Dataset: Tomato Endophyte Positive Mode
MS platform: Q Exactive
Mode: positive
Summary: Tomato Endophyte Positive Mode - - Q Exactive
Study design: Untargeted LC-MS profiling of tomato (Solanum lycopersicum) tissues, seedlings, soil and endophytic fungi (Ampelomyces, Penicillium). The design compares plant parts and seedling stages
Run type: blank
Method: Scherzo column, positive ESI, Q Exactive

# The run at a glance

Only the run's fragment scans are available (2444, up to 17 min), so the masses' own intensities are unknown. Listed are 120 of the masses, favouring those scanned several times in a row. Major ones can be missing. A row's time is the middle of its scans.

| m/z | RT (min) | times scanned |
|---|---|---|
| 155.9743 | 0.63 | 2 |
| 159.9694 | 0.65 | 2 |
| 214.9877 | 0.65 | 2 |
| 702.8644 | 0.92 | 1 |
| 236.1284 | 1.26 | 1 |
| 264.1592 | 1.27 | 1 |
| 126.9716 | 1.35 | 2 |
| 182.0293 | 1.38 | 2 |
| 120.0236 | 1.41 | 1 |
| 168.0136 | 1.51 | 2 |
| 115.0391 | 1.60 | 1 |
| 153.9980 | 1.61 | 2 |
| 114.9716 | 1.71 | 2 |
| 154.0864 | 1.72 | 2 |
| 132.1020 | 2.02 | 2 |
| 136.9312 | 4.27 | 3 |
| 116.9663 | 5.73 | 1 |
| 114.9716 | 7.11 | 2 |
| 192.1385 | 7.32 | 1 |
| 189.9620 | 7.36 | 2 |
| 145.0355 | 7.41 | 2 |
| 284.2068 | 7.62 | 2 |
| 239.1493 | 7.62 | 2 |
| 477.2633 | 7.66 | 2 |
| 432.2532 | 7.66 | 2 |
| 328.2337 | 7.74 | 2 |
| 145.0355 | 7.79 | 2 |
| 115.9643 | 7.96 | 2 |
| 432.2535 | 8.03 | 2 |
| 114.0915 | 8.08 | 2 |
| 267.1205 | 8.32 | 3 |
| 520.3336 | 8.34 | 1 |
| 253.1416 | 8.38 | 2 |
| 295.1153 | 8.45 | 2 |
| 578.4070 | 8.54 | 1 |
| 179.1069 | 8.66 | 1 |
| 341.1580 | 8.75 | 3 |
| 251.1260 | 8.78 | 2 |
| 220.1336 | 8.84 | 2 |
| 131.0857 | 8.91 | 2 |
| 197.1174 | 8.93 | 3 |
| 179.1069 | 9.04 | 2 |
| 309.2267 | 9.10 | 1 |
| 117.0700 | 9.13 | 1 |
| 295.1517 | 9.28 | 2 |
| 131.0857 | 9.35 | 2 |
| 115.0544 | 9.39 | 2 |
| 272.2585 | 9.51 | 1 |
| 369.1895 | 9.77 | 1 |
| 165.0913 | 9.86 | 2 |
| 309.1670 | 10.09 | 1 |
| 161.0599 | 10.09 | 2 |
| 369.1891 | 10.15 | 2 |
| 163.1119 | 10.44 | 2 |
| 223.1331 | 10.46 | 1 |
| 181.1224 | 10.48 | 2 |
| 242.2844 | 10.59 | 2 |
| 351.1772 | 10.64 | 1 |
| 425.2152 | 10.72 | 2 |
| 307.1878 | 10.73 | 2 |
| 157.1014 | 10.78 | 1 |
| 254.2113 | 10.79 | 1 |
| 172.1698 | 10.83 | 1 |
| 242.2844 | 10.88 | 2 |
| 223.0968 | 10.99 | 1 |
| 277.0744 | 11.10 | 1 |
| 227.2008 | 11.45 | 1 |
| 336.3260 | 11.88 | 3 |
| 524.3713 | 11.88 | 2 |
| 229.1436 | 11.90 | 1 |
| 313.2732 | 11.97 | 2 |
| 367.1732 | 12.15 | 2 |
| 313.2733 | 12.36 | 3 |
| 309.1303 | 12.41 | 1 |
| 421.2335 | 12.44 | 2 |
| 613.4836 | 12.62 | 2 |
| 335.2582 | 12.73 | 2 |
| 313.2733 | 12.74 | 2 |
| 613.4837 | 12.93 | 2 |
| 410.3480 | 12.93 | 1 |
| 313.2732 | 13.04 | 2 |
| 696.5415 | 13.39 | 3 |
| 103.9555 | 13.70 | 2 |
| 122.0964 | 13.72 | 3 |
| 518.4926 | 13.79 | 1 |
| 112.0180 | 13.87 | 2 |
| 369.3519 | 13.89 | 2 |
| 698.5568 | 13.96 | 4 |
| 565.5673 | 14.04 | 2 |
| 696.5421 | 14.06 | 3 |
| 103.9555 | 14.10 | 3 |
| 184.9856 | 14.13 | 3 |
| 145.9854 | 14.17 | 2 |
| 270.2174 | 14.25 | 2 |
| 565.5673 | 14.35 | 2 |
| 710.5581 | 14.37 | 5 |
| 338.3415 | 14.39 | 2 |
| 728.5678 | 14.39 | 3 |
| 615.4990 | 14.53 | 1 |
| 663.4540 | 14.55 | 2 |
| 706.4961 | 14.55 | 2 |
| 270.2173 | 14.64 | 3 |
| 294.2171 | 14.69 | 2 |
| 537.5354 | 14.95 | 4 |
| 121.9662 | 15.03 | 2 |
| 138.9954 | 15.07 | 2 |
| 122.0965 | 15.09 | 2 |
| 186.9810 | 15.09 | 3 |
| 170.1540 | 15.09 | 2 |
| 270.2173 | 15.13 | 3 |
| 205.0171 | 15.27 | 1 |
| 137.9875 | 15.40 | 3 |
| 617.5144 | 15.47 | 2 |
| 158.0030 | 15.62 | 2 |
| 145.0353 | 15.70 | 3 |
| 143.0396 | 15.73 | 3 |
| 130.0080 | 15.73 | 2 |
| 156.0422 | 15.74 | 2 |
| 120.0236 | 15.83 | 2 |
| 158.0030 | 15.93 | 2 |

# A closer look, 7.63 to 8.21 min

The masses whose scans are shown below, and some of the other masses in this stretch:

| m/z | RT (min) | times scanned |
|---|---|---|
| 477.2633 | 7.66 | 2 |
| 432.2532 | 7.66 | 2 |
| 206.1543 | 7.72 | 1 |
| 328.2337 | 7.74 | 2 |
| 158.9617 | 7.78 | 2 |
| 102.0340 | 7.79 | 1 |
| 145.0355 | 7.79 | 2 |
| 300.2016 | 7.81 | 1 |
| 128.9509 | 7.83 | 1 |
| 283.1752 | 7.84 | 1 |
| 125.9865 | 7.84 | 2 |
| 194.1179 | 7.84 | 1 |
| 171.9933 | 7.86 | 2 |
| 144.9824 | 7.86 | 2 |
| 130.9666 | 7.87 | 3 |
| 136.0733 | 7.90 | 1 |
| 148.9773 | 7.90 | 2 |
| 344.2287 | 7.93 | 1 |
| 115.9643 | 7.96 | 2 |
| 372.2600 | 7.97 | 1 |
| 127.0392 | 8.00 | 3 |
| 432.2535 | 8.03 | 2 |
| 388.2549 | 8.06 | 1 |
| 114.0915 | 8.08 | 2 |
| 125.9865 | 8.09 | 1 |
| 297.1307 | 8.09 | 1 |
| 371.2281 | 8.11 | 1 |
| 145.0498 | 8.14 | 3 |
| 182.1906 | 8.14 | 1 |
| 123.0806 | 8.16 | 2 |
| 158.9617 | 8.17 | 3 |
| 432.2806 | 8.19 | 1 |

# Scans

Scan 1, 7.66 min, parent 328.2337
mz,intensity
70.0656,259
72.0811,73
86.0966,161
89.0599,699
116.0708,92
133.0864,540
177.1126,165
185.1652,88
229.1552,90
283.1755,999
Tentative composition C14H34NO7+. Likely class: Organooxygen compounds.
Peak formulas, by exact mass:
  283.1755 C12H27O7+ loss of C2H7N
  177.1126 C8H17O4+
  133.0864 C6H13O3+
  89.0599 C4H9O2+

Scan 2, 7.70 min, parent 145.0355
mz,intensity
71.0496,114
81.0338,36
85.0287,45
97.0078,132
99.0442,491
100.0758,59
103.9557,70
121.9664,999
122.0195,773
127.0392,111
Small ions: 99.0442 C5H7O2+, 71.0496 C4H7O+. No confident formula. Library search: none.

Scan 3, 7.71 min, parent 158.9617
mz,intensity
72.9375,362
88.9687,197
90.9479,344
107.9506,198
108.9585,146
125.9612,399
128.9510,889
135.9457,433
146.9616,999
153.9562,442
Likely salt cluster ion.

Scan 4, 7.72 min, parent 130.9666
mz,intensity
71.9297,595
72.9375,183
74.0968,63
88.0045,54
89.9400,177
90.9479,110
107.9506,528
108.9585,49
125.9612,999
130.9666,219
Likely inorganic or metal-containing ion.

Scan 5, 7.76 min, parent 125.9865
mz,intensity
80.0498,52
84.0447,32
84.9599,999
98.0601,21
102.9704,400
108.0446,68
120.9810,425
Likely calcium adduct ion: CaC3H4NO2+.

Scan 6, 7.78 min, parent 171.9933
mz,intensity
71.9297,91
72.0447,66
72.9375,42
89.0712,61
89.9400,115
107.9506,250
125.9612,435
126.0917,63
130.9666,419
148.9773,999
Likely iron adduct ion: FeC4H8N2O2+.

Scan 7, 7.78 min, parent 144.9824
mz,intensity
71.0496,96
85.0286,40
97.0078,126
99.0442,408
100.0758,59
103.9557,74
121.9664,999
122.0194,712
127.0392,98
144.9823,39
Likely inorganic or metal-containing ion. This scan alone may not settle the call.

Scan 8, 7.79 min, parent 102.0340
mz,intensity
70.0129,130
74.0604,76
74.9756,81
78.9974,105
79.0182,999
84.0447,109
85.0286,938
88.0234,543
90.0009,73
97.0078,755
No confident formula. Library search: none.

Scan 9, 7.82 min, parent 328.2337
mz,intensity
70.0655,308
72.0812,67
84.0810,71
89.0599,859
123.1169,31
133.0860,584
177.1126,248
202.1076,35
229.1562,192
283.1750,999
Tentative composition C14H34NO7+. Likely class: Organooxygen compounds.
Peak formulas, by exact mass:
  283.1750 C12H27O7+ loss of C2H7N
  177.1126 C8H17O4+
  133.0860 C6H13O3+
  89.0599 C4H9O2+

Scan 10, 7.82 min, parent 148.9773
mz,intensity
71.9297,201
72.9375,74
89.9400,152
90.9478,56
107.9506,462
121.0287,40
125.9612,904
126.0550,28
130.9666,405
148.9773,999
Likely iron adduct ion: FeC2H7NO3+.

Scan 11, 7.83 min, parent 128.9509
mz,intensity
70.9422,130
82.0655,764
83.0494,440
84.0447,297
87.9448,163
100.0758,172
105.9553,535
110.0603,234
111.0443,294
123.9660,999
No confident formula. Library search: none.

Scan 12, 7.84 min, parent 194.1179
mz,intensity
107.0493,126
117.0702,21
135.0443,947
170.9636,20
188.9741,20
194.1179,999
[M]+ of C11H16NO2; a weak lead is (4-carboxyphenyl)methyl-trimethylazanium, C[N+](C)(C)Cc1ccc(C(=O)O)cc1 or something close to it.
Ranked candidates for C11H16NO2 [M]+:
  0.45 (4-carboxyphenyl)methyl-trimethylazanium, C[N+](C)(C)Cc1ccc(C(=O)O)cc1
  0.06 (3-carboxyphenyl)methyl-trimethylazanium, C[N+](C)(C)Cc1cccc(C(=O)O)c1
  0.49 none of these
Peak formulas, by exact mass:
  194.1179 C11H16NO2+ (precursor)
  135.0443 C8H7O2+ loss of C3H9N
  107.0493 C7H7O+ loss of C4H9NO

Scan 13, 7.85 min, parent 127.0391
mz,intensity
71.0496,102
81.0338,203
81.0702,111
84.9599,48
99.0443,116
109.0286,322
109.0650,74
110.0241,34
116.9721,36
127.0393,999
Composition C6H7O3+; not identified further. This scan alone may not settle the call.
Peak formulas, by exact mass:
  127.0393 C6H7O3+ (precursor)
  109.0286 C6H5O2+ loss of H2O
  99.0443 C5H7O2+ loss of CO
  81.0338 C5H5O+ loss of CH2O2
  71.0496 C4H7O+ loss of C2O2

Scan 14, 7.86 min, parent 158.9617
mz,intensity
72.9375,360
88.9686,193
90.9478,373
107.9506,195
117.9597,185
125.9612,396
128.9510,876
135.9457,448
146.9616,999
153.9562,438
Likely salt cluster ion.

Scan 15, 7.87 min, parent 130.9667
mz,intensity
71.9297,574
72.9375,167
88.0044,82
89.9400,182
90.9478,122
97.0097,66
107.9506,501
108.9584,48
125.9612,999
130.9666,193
Likely inorganic or metal-containing ion.

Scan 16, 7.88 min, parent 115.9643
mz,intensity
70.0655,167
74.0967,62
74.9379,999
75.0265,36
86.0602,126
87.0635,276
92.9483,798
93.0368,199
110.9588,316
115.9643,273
Likely inorganic or metal-containing ion.

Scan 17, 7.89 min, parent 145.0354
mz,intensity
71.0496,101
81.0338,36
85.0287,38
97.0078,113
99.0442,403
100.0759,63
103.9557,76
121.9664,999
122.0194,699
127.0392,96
Small ions: 99.0442 C5H7O2+, 71.0496 C4H7O+. No confident formula. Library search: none.

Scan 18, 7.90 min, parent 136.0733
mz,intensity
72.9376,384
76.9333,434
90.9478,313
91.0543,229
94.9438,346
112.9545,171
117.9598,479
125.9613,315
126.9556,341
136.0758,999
No confident formula. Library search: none.

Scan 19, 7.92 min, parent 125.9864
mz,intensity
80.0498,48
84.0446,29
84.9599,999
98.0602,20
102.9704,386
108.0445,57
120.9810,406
Likely calcium adduct ion: CaC3H4NO2+.

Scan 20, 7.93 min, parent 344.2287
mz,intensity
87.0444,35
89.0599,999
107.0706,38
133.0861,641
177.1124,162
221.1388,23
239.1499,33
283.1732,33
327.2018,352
Best structure, with high confidence: heptaethylene glycol, OCCOCCOCCOCCOCCOCCOCCO (C14H30O8, [M+NH4]+). Likely class: Organooxygen compounds.
Ranked candidates for C14H30O8 [M+NH4]+:
  0.96 heptaethylene glycol, OCCOCCOCCOCCOCCOCCOCCO
  0.04 none of these
Peak formulas, by exact mass:
  327.2018 C14H31O8+ loss of NH3
  177.1124 C8H17O4+ (*CCOCCOCCOCCO)
  133.0861 C6H13O3+ (*CCOCCOCCO)
  89.0599 C4H9O2+ (*CCOCCO)

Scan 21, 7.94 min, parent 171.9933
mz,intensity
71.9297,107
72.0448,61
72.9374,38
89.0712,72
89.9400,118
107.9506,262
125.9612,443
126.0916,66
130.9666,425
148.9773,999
Likely iron adduct ion: FeC4H8N2O2+.

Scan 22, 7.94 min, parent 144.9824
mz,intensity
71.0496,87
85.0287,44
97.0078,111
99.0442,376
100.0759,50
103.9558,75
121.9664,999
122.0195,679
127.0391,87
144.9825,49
No confident formula. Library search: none.

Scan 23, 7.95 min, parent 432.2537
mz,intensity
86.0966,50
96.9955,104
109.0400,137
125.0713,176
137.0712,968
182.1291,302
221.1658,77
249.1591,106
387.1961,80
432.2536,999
Tentative composition C19H35N4O7+. The selected precursor is its M+1 isotope peak.

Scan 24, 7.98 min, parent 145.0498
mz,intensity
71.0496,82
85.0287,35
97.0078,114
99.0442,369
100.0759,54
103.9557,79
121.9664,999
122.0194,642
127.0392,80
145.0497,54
Composition C6H9O4+; not identified further. Some main peaks are unassigned, so the spectrum may be mixed.

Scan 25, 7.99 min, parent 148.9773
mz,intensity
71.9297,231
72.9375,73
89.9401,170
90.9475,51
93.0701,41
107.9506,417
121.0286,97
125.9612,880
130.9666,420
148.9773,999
Likely iron adduct ion: FeC2H7NO3+.

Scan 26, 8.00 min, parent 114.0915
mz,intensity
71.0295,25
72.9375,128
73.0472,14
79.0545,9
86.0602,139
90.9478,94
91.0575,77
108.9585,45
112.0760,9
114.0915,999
Composition C6H12NO+; not identified further. This ion alone may not settle the call.

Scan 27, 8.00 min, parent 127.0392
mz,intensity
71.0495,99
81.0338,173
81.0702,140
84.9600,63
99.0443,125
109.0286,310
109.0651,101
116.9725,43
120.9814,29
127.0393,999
Composition C6H7O3+; not identified further. This scan alone may not settle the call.
Peak formulas, by exact mass:
  127.0393 C6H7O3+ (precursor)
  109.0286 C6H5O2+ loss of H2O
  99.0443 C5H7O2+ loss of CO
  81.0338 C5H5O+ loss of CH2O2
  71.0495 C4H7O+ loss of C2O2

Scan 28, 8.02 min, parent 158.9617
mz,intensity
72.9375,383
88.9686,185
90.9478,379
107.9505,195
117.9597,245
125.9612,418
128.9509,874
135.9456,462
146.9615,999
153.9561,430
Likely salt cluster ion.

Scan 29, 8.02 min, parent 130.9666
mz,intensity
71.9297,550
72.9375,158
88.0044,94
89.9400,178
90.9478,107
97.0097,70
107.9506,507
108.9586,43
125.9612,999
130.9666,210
Likely inorganic or metal-containing ion.

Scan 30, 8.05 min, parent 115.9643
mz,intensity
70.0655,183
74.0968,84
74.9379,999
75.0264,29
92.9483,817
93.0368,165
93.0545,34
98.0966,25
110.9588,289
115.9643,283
Likely inorganic or metal-containing ion.

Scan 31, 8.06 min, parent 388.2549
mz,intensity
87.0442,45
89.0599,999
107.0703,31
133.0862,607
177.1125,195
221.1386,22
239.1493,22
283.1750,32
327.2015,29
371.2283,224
Best structure, with high confidence: Octaethylene glycol, OCCOCCOCCOCCOCCOCCOCCOCCO (C16H34O9, [M+NH4]+). Likely class: Organooxygen compounds.
Ranked candidates for C16H34O9 [M+NH4]+:
  0.91 Octaethylene glycol, OCCOCCOCCOCCOCCOCCOCCOCCO
  0.09 none of these
Peak formulas, by exact mass:
  371.2283 C16H35O9+ loss of NH3
  177.1125 C8H17O4+ (*CCOCCOCCOCCO)
  133.0862 C6H13O3+ (*CCOCCOCCO)
  89.0599 C4H9O2+ (*CCOCCO)
  87.0442 C4H7O2+

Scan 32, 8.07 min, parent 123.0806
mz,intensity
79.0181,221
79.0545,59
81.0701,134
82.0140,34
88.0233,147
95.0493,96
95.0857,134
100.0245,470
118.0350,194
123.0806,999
Likely formula C8H10O ([M+H]+, ion C8H11O+).

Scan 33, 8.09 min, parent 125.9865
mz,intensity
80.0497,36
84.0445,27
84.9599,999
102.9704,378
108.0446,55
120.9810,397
Likely calcium adduct ion: CaC3H4NO2+.

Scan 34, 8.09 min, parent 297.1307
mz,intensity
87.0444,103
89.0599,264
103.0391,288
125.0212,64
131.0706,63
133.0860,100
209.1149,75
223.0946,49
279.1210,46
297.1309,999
Neutral losses: H2O to 279.1210. Small ions: 133.0860 C6H13O3+, 131.0706 C6H11O3+, 103.0391 C4H7O3+, 89.0599 C4H9O2+, 87.0444 C4H7O2+. Possible markers: 133.0860 (polyethylene glycol unit), 89.0599 (polyethylene glycol unit). Formula candidates: C13H22NaO6+, score 0.12. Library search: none.

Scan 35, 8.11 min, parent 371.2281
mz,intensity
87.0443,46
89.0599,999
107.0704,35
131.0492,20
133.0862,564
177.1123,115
Elutes with scan 31, and together they fit one molecule, C16H34O9, as [M+NH4]+ there and [M+H]+ here. Best structure, with high confidence: Octaethylene glycol, OCCOCCOCCOCCOCCOCCOCCOCCO (C16H34O9, [M+H]+). Likely class: Organooxygen compounds.
Ranked candidates for C16H34O9 [M+H]+:
  0.92 Octaethylene glycol, OCCOCCOCCOCCOCCOCCOCCOCCO
  0.08 none of these
Peak formulas, by exact mass:
  177.1123 C8H17O4+ (*CCOCCOCCOCCO)
  133.0862 C6H13O3+ (*CCOCCOCCO)
  89.0599 C4H9O2+ (*CCOCCO)
  87.0443 C4H7O2+

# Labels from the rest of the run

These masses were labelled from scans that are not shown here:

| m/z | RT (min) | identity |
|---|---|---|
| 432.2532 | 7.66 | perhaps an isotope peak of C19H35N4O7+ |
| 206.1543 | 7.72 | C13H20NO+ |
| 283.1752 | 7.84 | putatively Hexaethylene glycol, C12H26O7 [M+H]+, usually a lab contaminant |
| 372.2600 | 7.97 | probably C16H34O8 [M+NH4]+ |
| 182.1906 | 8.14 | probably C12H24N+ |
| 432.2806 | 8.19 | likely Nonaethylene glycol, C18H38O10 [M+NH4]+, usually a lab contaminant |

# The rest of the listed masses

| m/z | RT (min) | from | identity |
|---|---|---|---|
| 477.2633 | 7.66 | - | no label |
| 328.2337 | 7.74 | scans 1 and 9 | tentatively C14H34NO7+ |
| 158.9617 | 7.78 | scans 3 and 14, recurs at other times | probably a salt cluster ion (perhaps background, or a peak's tail) |
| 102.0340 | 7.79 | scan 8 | no label |
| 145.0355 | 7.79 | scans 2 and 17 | no label |
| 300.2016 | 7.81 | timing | probably [M+NH4]+ of the molecule that gives 283.1752 (putatively Hexaethylene glycol), usually a lab contaminant |
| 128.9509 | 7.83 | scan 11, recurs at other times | no label (perhaps background, or a peak's tail) |
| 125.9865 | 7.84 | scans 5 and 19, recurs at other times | probably a calcium adduct ion (perhaps background, or a peak's tail) |
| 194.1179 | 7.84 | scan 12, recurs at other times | tentatively (4-carboxyphenyl)methyl-trimethylazanium or an isomer, C11H16NO2 [M]+, usually a lab contaminant (perhaps background, or a peak's tail) |
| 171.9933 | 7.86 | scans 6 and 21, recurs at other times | probably an iron adduct ion (perhaps background, or a peak's tail) |
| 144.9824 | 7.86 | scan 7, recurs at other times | probably an inorganic or metal-containing ion (perhaps background, or a peak's tail) |
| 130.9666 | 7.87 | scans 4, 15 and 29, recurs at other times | probably an inorganic or metal-containing ion (perhaps background, or a peak's tail) |
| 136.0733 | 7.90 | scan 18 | no label |
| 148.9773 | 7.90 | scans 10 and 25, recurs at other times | probably an iron adduct ion (perhaps background, or a peak's tail) |
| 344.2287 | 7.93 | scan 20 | heptaethylene glycol, C14H30O8 [M+NH4]+, usually a lab contaminant |
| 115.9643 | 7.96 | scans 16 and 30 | probably an inorganic or metal-containing ion |
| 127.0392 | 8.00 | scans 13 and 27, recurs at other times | probably C6H7O3+ (perhaps background, or a peak's tail) |
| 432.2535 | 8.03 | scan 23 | perhaps an isotope peak of C19H35N4O7+ |
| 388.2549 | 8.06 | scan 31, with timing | probably [M+NH4]+ of the molecule that gives 371.2281 (Octaethylene glycol), usually a lab contaminant |
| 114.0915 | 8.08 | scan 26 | probably C6H12NO+ |
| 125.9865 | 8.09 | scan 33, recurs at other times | probably a calcium adduct ion (perhaps background, or a peak's tail) |
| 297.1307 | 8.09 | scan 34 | no label |
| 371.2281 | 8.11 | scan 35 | Octaethylene glycol, C16H34O9 [M+H]+, usually a lab contaminant |
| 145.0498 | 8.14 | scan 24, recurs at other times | probably C6H9O4+ (the spectrum may be mixed) (perhaps background, or a peak's tail) |
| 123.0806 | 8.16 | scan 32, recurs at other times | probably C8H10O [M+H]+ (perhaps background, or a peak's tail) |
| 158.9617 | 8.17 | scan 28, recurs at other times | probably a salt cluster ion (perhaps background, or a peak's tail) |

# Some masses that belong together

- At 7.84 min, 2 masses probably come from one molecule, putatively Hexaethylene glycol (C12H26O7), usually a lab contaminant: 283.1752 [M+H]+ and 300.2016 [M+NH4]+.
- At 8.11 min, 2 masses probably come from one molecule, Octaethylene glycol (C16H34O9), usually a lab contaminant: 371.2281 [M+H]+ and 388.2549 [M+NH4]+.